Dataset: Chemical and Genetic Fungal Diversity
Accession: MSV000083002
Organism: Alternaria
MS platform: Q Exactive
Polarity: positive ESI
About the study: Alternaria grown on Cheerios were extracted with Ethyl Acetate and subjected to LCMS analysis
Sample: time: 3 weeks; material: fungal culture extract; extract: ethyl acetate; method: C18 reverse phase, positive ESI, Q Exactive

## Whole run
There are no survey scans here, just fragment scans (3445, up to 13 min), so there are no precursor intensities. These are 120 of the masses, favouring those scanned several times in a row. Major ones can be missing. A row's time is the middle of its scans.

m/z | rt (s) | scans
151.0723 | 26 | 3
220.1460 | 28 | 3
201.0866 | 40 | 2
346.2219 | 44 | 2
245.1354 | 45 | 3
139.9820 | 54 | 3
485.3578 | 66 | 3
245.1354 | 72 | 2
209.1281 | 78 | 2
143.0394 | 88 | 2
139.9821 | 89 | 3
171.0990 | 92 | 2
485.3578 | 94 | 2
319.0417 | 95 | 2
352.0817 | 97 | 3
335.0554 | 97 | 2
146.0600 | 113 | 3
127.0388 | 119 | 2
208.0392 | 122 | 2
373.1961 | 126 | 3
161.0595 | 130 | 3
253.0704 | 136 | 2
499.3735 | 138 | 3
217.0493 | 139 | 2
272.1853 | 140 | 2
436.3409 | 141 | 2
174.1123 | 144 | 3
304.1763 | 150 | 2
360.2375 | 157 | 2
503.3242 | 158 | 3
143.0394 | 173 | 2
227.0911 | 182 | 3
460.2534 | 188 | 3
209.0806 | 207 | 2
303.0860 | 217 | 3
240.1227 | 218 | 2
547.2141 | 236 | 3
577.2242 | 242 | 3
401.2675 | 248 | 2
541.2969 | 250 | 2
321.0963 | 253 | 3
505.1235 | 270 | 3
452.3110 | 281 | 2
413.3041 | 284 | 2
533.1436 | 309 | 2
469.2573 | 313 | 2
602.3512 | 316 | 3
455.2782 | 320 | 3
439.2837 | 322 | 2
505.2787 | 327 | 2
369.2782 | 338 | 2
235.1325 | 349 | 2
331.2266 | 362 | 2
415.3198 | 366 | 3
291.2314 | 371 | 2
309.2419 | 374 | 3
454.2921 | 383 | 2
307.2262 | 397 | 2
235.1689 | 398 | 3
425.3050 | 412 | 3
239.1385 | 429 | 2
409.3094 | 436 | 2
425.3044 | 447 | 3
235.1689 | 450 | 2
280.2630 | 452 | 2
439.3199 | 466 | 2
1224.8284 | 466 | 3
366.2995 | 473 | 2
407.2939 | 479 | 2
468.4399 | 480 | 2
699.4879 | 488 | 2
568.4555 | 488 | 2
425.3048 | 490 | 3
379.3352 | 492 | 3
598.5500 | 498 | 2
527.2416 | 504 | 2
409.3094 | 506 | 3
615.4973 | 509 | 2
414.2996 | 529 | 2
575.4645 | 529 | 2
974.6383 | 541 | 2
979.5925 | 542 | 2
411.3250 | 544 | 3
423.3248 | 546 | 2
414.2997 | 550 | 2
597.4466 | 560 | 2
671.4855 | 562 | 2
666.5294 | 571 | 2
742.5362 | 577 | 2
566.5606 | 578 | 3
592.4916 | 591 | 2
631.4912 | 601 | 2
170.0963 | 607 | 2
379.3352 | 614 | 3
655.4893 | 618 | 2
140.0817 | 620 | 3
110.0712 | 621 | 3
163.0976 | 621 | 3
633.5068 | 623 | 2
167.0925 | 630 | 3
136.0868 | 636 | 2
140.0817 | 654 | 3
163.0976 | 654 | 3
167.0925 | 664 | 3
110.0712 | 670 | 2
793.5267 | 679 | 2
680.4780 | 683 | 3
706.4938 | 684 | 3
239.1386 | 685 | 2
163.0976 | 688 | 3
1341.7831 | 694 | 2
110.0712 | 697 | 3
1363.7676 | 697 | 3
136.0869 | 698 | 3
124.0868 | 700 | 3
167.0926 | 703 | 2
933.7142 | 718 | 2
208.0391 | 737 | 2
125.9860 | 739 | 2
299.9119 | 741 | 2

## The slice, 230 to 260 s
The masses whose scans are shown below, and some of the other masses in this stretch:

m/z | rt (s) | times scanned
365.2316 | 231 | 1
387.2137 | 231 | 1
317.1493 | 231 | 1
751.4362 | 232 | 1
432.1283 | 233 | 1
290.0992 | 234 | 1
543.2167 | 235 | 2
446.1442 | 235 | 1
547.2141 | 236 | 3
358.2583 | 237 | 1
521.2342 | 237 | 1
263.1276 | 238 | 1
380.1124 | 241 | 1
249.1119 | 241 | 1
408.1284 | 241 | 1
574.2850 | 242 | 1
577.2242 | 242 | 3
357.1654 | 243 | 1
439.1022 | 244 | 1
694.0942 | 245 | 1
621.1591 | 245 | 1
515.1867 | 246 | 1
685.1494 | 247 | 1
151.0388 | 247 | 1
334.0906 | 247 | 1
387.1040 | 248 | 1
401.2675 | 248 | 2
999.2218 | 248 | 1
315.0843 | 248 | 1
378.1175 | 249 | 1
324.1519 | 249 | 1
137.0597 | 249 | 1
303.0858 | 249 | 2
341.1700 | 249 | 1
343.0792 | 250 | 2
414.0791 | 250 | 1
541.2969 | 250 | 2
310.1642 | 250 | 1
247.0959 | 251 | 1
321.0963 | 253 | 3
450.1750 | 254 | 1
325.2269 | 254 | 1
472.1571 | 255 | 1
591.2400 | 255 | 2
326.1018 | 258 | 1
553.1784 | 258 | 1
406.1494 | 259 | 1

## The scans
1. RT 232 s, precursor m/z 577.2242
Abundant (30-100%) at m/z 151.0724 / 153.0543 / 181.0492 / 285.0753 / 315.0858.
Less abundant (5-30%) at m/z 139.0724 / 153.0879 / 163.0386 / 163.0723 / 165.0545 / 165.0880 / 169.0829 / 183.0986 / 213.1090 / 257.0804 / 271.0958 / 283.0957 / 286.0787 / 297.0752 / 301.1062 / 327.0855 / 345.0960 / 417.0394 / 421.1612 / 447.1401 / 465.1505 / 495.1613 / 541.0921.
Best ion formula, uncertain: C24H42KO13+. This ion alone may not settle the call.
Peak assignments: m/z 495.1613 C22H32KO10+; m/z 465.1505 C21H30KO9+; m/z 447.1401 C21H28KO8+; m/z 315.0858 C17H15O6+; m/z 301.1062 C17H17O5+; m/z 297.0752 C17H13O5+; m/z 285.0753 C16H13O5+; m/z 283.0957 C17H15O4+; m/z 271.0958 C16H15O4+; m/z 257.0804 C15H13O4+; m/z 181.0492 C9H9O4+; m/z 165.0545 C9H9O3+; m/z 163.0386 C9H7O3+; m/z 153.0543 C8H9O3+

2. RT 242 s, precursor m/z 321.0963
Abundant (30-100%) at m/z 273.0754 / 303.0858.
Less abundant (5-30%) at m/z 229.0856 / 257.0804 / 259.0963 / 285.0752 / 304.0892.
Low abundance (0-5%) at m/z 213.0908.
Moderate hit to barceloneic acid A, COc1cc(O)c(Oc2cc(C)cc(O)c2C(=O)O)c(CO)c1; C16H16O7 as [M+H]+. The formula is firmer than the structure.
Peak assignments: m/z 303.0858 C16H15O6+ (H2O lost); m/z 285.0752 C16H13O5+ (2 H2O lost); m/z 273.0754 C15H13O5+ (CH4O2 lost); m/z 259.0963 C15H15O4+ (CH2O3 lost); m/z 257.0804 C15H13O4+ (CH2O2 + H2O lost); m/z 229.0856 C14H13O3+ (C2H4O4 lost); m/z 213.0908 C14H13O2+

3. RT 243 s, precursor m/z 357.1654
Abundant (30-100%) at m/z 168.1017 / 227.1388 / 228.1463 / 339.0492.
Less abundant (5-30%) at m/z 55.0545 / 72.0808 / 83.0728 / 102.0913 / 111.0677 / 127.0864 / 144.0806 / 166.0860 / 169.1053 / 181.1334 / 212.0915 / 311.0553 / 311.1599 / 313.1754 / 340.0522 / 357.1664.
Best ion formula, uncertain: C16H25N2O7+.
Peak assignments: m/z 357.1664 C16H25N2O7+ (precursor); m/z 313.1754 C15H25N2O5+ (CO2 lost); m/z 311.1599 C15H23N2O5+ (CH2O2 lost); m/z 227.1388 C11H19N2O3+; m/z 212.0915 C10H14NO4+; m/z 181.1334 C10H17N2O+; m/z 168.1017 C9H14NO2+; m/z 166.0860 C9H12NO2+; m/z 144.0806 C10H10N+; m/z 127.0864 C6H11N2O+; m/z 102.0913 C5H12NO+; m/z 72.0808 C4H10N+; m/z 55.0545 C4H7+

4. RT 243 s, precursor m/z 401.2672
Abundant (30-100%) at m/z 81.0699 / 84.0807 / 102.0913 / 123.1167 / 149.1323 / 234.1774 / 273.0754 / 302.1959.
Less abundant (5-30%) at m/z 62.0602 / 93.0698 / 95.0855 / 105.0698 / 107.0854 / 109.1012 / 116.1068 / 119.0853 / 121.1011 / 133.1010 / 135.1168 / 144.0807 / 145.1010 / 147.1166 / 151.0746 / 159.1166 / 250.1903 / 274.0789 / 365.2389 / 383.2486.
Fragments with one fitting formula: 159.1166 C12H15+, 149.1323 C11H17+, 147.1166 C11H15+, 145.1010 C11H13+, 144.0807 C10H10N+, 135.1168 C10H15+, 133.1010 C10H13+, 123.1167 C9H15+, 119.0853 C9H11+, 116.1068 C6H14NO+, 109.1012 C8H13+, 107.0854 C8H11+, 105.0698 C8H9+, 102.0913 C5H12NO+, 95.0855 C7H11+, 93.0698 C7H9+, 84.0807 C5H10N+, 81.0699 C6H9+, 62.0602 C2H8NO+. Commonly read as 84.0807 (lysine or pipecolate immonium), though other structures fit.

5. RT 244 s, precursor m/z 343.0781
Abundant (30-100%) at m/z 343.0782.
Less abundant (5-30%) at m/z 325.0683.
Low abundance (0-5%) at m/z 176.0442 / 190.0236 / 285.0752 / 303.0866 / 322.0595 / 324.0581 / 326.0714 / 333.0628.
Elutes with scan 2, and together they fit one molecule, C16H16O7, as [M+H]+ there and [M+Na]+ here. The ion is then C16H16NaO7+.
Peak assignments: m/z 343.0782 C16H16NaO7+ (precursor); m/z 325.0683 C16H14NaO6+ (H2O lost); m/z 303.0866 C16H15O6+ (HNaO lost); m/z 285.0752 C16H13O5+; m/z 190.0236 C8H7NaO4+•

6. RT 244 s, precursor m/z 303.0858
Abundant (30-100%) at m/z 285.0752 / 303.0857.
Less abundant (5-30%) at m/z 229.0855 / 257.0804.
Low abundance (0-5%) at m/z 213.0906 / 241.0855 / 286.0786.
Elutes with scan 2, and the two masses fit one molecule, C16H16O7, as [M+H]+ there and [M+H-H2O]+ here. The ion is then C16H15O6+.
Peak assignments: m/z 303.0857 C16H15O6+ (precursor); m/z 285.0752 C16H13O5+ (H2O lost); m/z 257.0804 C15H13O4+ (CH2O2 lost); m/z 241.0855 C15H13O3+ (CH2O3 lost); m/z 229.0855 C14H13O3+ (C2H2O3 lost); m/z 213.0906 C14H13O2+ (C2H2O4 lost)

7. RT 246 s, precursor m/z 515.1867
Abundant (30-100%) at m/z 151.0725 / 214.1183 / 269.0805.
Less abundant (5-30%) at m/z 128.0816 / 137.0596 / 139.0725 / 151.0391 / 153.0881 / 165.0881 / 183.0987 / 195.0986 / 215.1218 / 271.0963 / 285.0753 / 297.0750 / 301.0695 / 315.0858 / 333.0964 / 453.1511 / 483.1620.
Fragments with one fitting formula: 137.0596 C8H9O2+, 128.0816 C5H10N3O+.

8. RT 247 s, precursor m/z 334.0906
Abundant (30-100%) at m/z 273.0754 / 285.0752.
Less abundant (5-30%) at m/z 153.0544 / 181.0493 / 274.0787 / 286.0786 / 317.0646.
Probably not a sample metabolite as such: calcium adduct ion, CaC16H22O3S+.

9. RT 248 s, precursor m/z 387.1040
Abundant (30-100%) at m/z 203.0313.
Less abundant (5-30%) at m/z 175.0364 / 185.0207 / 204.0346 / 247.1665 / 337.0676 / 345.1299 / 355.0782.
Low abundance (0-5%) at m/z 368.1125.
Best ion formula, uncertain: C18H20NaO8+. This scan alone may not settle the call.
Peak assignments: m/z 355.0782 C17H16NaO7+ (CH4O lost); m/z 203.0313 C9H8NaO4+; m/z 185.0207 C9H6NaO3+; m/z 175.0364 C8H8NaO3+

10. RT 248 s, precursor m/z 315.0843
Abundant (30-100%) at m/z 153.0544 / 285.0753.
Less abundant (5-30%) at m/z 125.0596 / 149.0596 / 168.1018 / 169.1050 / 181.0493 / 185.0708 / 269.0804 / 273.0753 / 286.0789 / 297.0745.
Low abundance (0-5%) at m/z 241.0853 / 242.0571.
Best ion formula, uncertain: C17H15O6+. May be an in-source fragment.
Peak assignments: m/z 297.0745 C17H13O5+ (H2O lost); m/z 285.0753 C16H13O5+ (CH2O lost); m/z 273.0753 C15H13O5+ (C2H2O lost); m/z 269.0804 C16H13O4+ (CH2O2 lost); m/z 241.0853 C15H13O3+ (C2H2O3 lost); m/z 181.0493 C9H9O4+; m/z 153.0544 C8H9O3+; m/z 149.0596 C9H9O2+; m/z 125.0596 C7H9O2+

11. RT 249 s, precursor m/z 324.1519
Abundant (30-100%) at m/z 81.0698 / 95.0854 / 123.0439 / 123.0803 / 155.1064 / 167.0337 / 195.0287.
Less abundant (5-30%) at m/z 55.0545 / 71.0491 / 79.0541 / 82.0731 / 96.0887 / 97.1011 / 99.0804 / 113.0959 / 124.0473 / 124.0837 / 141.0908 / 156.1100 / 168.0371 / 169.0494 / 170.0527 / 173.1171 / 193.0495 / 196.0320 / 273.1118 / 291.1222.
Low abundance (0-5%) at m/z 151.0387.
Best ion formula, uncertain: C17H23O6+. What was isolated is the M+1 isotope of that ion.

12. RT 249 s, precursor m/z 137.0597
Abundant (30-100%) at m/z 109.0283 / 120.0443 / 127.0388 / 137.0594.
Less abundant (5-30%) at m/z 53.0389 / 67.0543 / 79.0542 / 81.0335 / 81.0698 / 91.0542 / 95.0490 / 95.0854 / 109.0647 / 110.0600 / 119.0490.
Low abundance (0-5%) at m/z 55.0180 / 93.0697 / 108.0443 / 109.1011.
Composition C8H9O2+; not identified further.

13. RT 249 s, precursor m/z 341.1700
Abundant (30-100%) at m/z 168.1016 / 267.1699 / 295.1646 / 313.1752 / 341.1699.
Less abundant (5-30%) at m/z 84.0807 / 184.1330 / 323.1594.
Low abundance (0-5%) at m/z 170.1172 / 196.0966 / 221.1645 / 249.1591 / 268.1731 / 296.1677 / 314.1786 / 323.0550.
Ion C16H25N2O6+, likely [M+H]+ of C16H24N2O6; structure open.
Peak assignments: m/z 341.1699 C16H25N2O6+ (precursor); m/z 323.1594 C16H23N2O5+ (H2O lost); m/z 313.1752 C15H25N2O5+ (CO lost); m/z 295.1646 C15H23N2O4+ (CH2O2 lost); m/z 267.1699 C14H23N2O3+ (C2H2O3 lost); m/z 249.1591 C14H21N2O2+ (C2H4O4 lost); m/z 221.1645 C13H21N2O+; m/z 196.0966 C10H14NO3+; m/z 184.1330 C10H18NO2+; m/z 170.1172 C9H16NO2+; m/z 168.1016 C9H14NO2+; m/z 84.0807 C5H10N+

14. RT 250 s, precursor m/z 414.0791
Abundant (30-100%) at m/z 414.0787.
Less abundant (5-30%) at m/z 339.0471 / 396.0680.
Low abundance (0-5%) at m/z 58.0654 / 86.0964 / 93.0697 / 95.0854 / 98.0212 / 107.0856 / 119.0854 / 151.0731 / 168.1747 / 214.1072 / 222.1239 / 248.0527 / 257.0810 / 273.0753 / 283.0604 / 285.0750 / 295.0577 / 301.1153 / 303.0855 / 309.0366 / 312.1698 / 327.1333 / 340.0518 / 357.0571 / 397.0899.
Best ion formula, uncertain: C18H17NNaO9+.
Peak assignments: m/z 414.0787 C18H17NNaO9+ (precursor); m/z 396.0680 C18H15NNaO8+ (H2O lost); m/z 357.0571 C16H14NaO8+ (C2H3NO lost); m/z 339.0471 C16H12NaO7+ (C2H5NO2 lost); m/z 309.0366 C15H10NaO6+; m/z 303.0855 C16H15O6+; m/z 295.0577 C15H12NaO5+; m/z 285.0750 C16H13O5+; m/z 283.0604 C16H11O5+; m/z 273.0753 C15H13O5+; m/z 257.0810 C15H13O4+; m/z 248.0527 C10H11NNaO5+; m/z 119.0854 C9H11+; m/z 107.0856 C8H11+; m/z 98.0212 C2H5NNaO2+; m/z 95.0854 C7H11+; m/z 93.0697 C7H9+; m/z 58.0654 C3H8N+

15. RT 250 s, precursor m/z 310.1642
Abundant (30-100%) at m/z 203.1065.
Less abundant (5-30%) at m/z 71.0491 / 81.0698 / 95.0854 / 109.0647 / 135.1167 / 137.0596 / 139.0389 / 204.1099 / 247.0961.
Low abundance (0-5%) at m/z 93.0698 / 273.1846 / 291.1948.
Ion C16H24NO5+, likely [M+NH4]+ of C16H20O5; structure open.
Peak assignments: m/z 247.0961 C14H15O4+; m/z 203.1065 C13H15O2+; m/z 139.0389 C7H7O3+; m/z 137.0596 C8H9O2+; m/z 135.1167 C10H15+; m/z 109.0647 C7H9O+; m/z 95.0854 C7H11+; m/z 93.0698 C7H9+; m/z 81.0698 C6H9+; m/z 71.0491 C4H7O+

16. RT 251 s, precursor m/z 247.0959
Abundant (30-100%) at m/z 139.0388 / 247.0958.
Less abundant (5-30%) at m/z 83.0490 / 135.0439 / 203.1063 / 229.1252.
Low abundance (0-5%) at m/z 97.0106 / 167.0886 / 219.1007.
Composition C14H15O4+; not identified further.
Structure candidates, most likely first: COc1cc(-c2c(C)cccc2O)oc(=O)c1C as [M+H]+ (in silico): 7%; Infectopyrone, COc1cc(C(C)=CC(C)=CC(=O)O)oc(=O)c1C as [M+H-H2O]+: 6%; COc1cc(=O)oc(C=CC=CC=CC=O)c1C as [M+H]+ (in silico): 3%; something else: 84%
Peak assignments: m/z 247.0958 C14H15O4+ (precursor); m/z 219.1007 C13H15O3+ (CO lost); m/z 203.1063 C13H15O2+ (CO2 lost); m/z 139.0388 C7H7O3+; m/z 135.0439 C8H7O2+; m/z 83.0490 C5H7O+

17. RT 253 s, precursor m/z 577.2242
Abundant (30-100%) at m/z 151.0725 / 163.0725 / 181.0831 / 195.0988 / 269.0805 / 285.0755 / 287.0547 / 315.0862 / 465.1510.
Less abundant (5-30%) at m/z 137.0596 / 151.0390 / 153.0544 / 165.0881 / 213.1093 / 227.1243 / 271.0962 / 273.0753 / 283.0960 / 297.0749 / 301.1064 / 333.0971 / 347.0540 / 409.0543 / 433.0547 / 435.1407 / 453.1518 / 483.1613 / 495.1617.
Fragments with one fitting formula: 153.0544 C8H9O3+, 137.0596 C8H9O2+. Formula candidates: C27H38NaO12+ 0.38.

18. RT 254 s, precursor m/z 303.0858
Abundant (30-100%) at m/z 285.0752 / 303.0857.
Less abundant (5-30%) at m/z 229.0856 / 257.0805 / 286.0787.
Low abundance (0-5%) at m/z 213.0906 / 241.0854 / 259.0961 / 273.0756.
This mass peaks at the same time as that of scan 2, and the two masses fit one molecule, C16H16O7, as [M+H]+ there and [M+H-H2O]+ here. So this ion is probably C16H15O6+.
Peak assignments: m/z 303.0857 C16H15O6+ (precursor); m/z 285.0752 C16H13O5+ (H2O lost); m/z 273.0756 C15H13O5+ (CH2O lost); m/z 259.0961 C15H15O4+ (CO2 lost); m/z 257.0805 C15H13O4+ (CH2O2 lost); m/z 241.0854 C15H13O3+ (CH2O3 lost); m/z 229.0856 C14H13O3+ (C2H2O3 lost); m/z 213.0906 C14H13O2+ (C2H2O4 lost)

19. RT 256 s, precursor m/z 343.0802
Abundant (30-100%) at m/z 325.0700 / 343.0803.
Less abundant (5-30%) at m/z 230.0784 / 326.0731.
This mass peaks at the same time as that of scan 2, and the two masses fit one molecule, C16H16O7, as [M+H]+ there and [M+Na]+ here. Without that clue: Composition C18H15O7+; not identified further.
Peak assignments: m/z 343.0803 C18H15O7+ (precursor); m/z 325.0700 C18H13O6+ (H2O lost)

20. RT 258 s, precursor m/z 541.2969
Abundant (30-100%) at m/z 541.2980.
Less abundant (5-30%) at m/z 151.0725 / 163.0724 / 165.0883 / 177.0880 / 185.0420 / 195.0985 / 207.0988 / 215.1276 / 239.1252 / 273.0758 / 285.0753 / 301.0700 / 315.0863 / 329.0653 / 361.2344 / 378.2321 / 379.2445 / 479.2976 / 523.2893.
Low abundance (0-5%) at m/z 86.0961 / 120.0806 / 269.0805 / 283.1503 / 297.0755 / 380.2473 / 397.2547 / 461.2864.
Neutral losses: C6H10O5 to 379.2445, C6H12O6 to 361.2344. Fragments with one fitting formula: 120.0806 C8H10N+, 86.0961 C5H12N+.

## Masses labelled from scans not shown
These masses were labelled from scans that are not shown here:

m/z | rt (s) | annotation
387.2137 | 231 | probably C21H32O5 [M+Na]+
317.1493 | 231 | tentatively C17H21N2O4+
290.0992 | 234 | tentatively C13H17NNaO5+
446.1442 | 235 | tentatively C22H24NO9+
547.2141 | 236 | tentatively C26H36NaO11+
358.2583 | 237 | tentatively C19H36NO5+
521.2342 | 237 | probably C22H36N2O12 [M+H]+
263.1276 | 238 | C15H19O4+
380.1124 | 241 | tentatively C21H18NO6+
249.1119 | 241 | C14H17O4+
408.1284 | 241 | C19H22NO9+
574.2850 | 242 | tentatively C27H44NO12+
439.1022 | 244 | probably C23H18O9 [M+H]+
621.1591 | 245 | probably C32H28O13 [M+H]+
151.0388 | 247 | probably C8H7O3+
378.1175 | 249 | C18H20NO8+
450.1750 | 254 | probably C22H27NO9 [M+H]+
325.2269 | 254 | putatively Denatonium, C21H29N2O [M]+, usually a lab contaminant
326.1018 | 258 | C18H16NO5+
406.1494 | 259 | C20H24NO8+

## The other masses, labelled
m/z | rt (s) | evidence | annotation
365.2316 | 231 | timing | probably [M+H]+ of the molecule that gives 387.2137 (C21H32O5)
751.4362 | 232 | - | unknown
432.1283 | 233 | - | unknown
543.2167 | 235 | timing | probably [M+Na]+ of the molecule that gives 521.2342 (C22H36N2O12)
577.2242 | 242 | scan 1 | tentatively C24H42KO13+
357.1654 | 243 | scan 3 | tentatively C16H25N2O7+
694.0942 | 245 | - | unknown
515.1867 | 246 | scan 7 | unknown
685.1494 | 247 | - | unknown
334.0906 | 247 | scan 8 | probably a calcium adduct ion
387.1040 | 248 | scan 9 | tentatively C18H20NaO8+
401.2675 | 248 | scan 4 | unknown
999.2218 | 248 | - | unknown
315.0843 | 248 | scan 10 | tentatively C17H15O6+
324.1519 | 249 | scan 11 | perhaps an isotope peak of C17H23O6+
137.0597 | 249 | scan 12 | probably C8H9O2+
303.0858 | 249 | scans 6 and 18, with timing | probably [M+H-H2O]+ of the molecule that gives 321.0963 (tentatively barceloneic acid A or an isomer)
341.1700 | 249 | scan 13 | probably C16H24N2O6 [M+H]+
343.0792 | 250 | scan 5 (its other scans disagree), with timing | probably [M+Na]+ of the molecule that gives 321.0963 (tentatively barceloneic acid A or an isomer)
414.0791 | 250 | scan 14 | tentatively C18H17NNaO9+
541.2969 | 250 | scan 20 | unknown
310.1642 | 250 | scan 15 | probably C16H20O5 [M+NH4]+
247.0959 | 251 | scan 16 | C14H15O4+
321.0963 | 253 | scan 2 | tentatively barceloneic acid A or an isomer, C16H16O7 [M+H]+
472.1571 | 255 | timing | probably [M+Na]+ of the molecule that gives 450.1750 (C22H27NO9)
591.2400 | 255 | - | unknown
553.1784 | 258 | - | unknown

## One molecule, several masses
- At 231 s, 2 masses probably come from one molecule, C21H32O5: 387.2137 [M+Na]+ and 365.2316 [M+H]+.
- At 237 s, 2 masses probably come from one molecule, C22H36N2O12: 521.2342 [M+H]+ and 543.2167 [M+Na]+.
- At 253 s, 3 masses probably come from one molecule, tentatively barceloneic acid A or an isomer (C16H16O7): 321.0963 [M+H]+, 343.0792 [M+Na]+ and 303.0858 [M+H-H2O]+.
- At 254 s, 2 masses probably come from one molecule, C22H27NO9: 450.1750 [M+H]+ and 472.1571 [M+Na]+.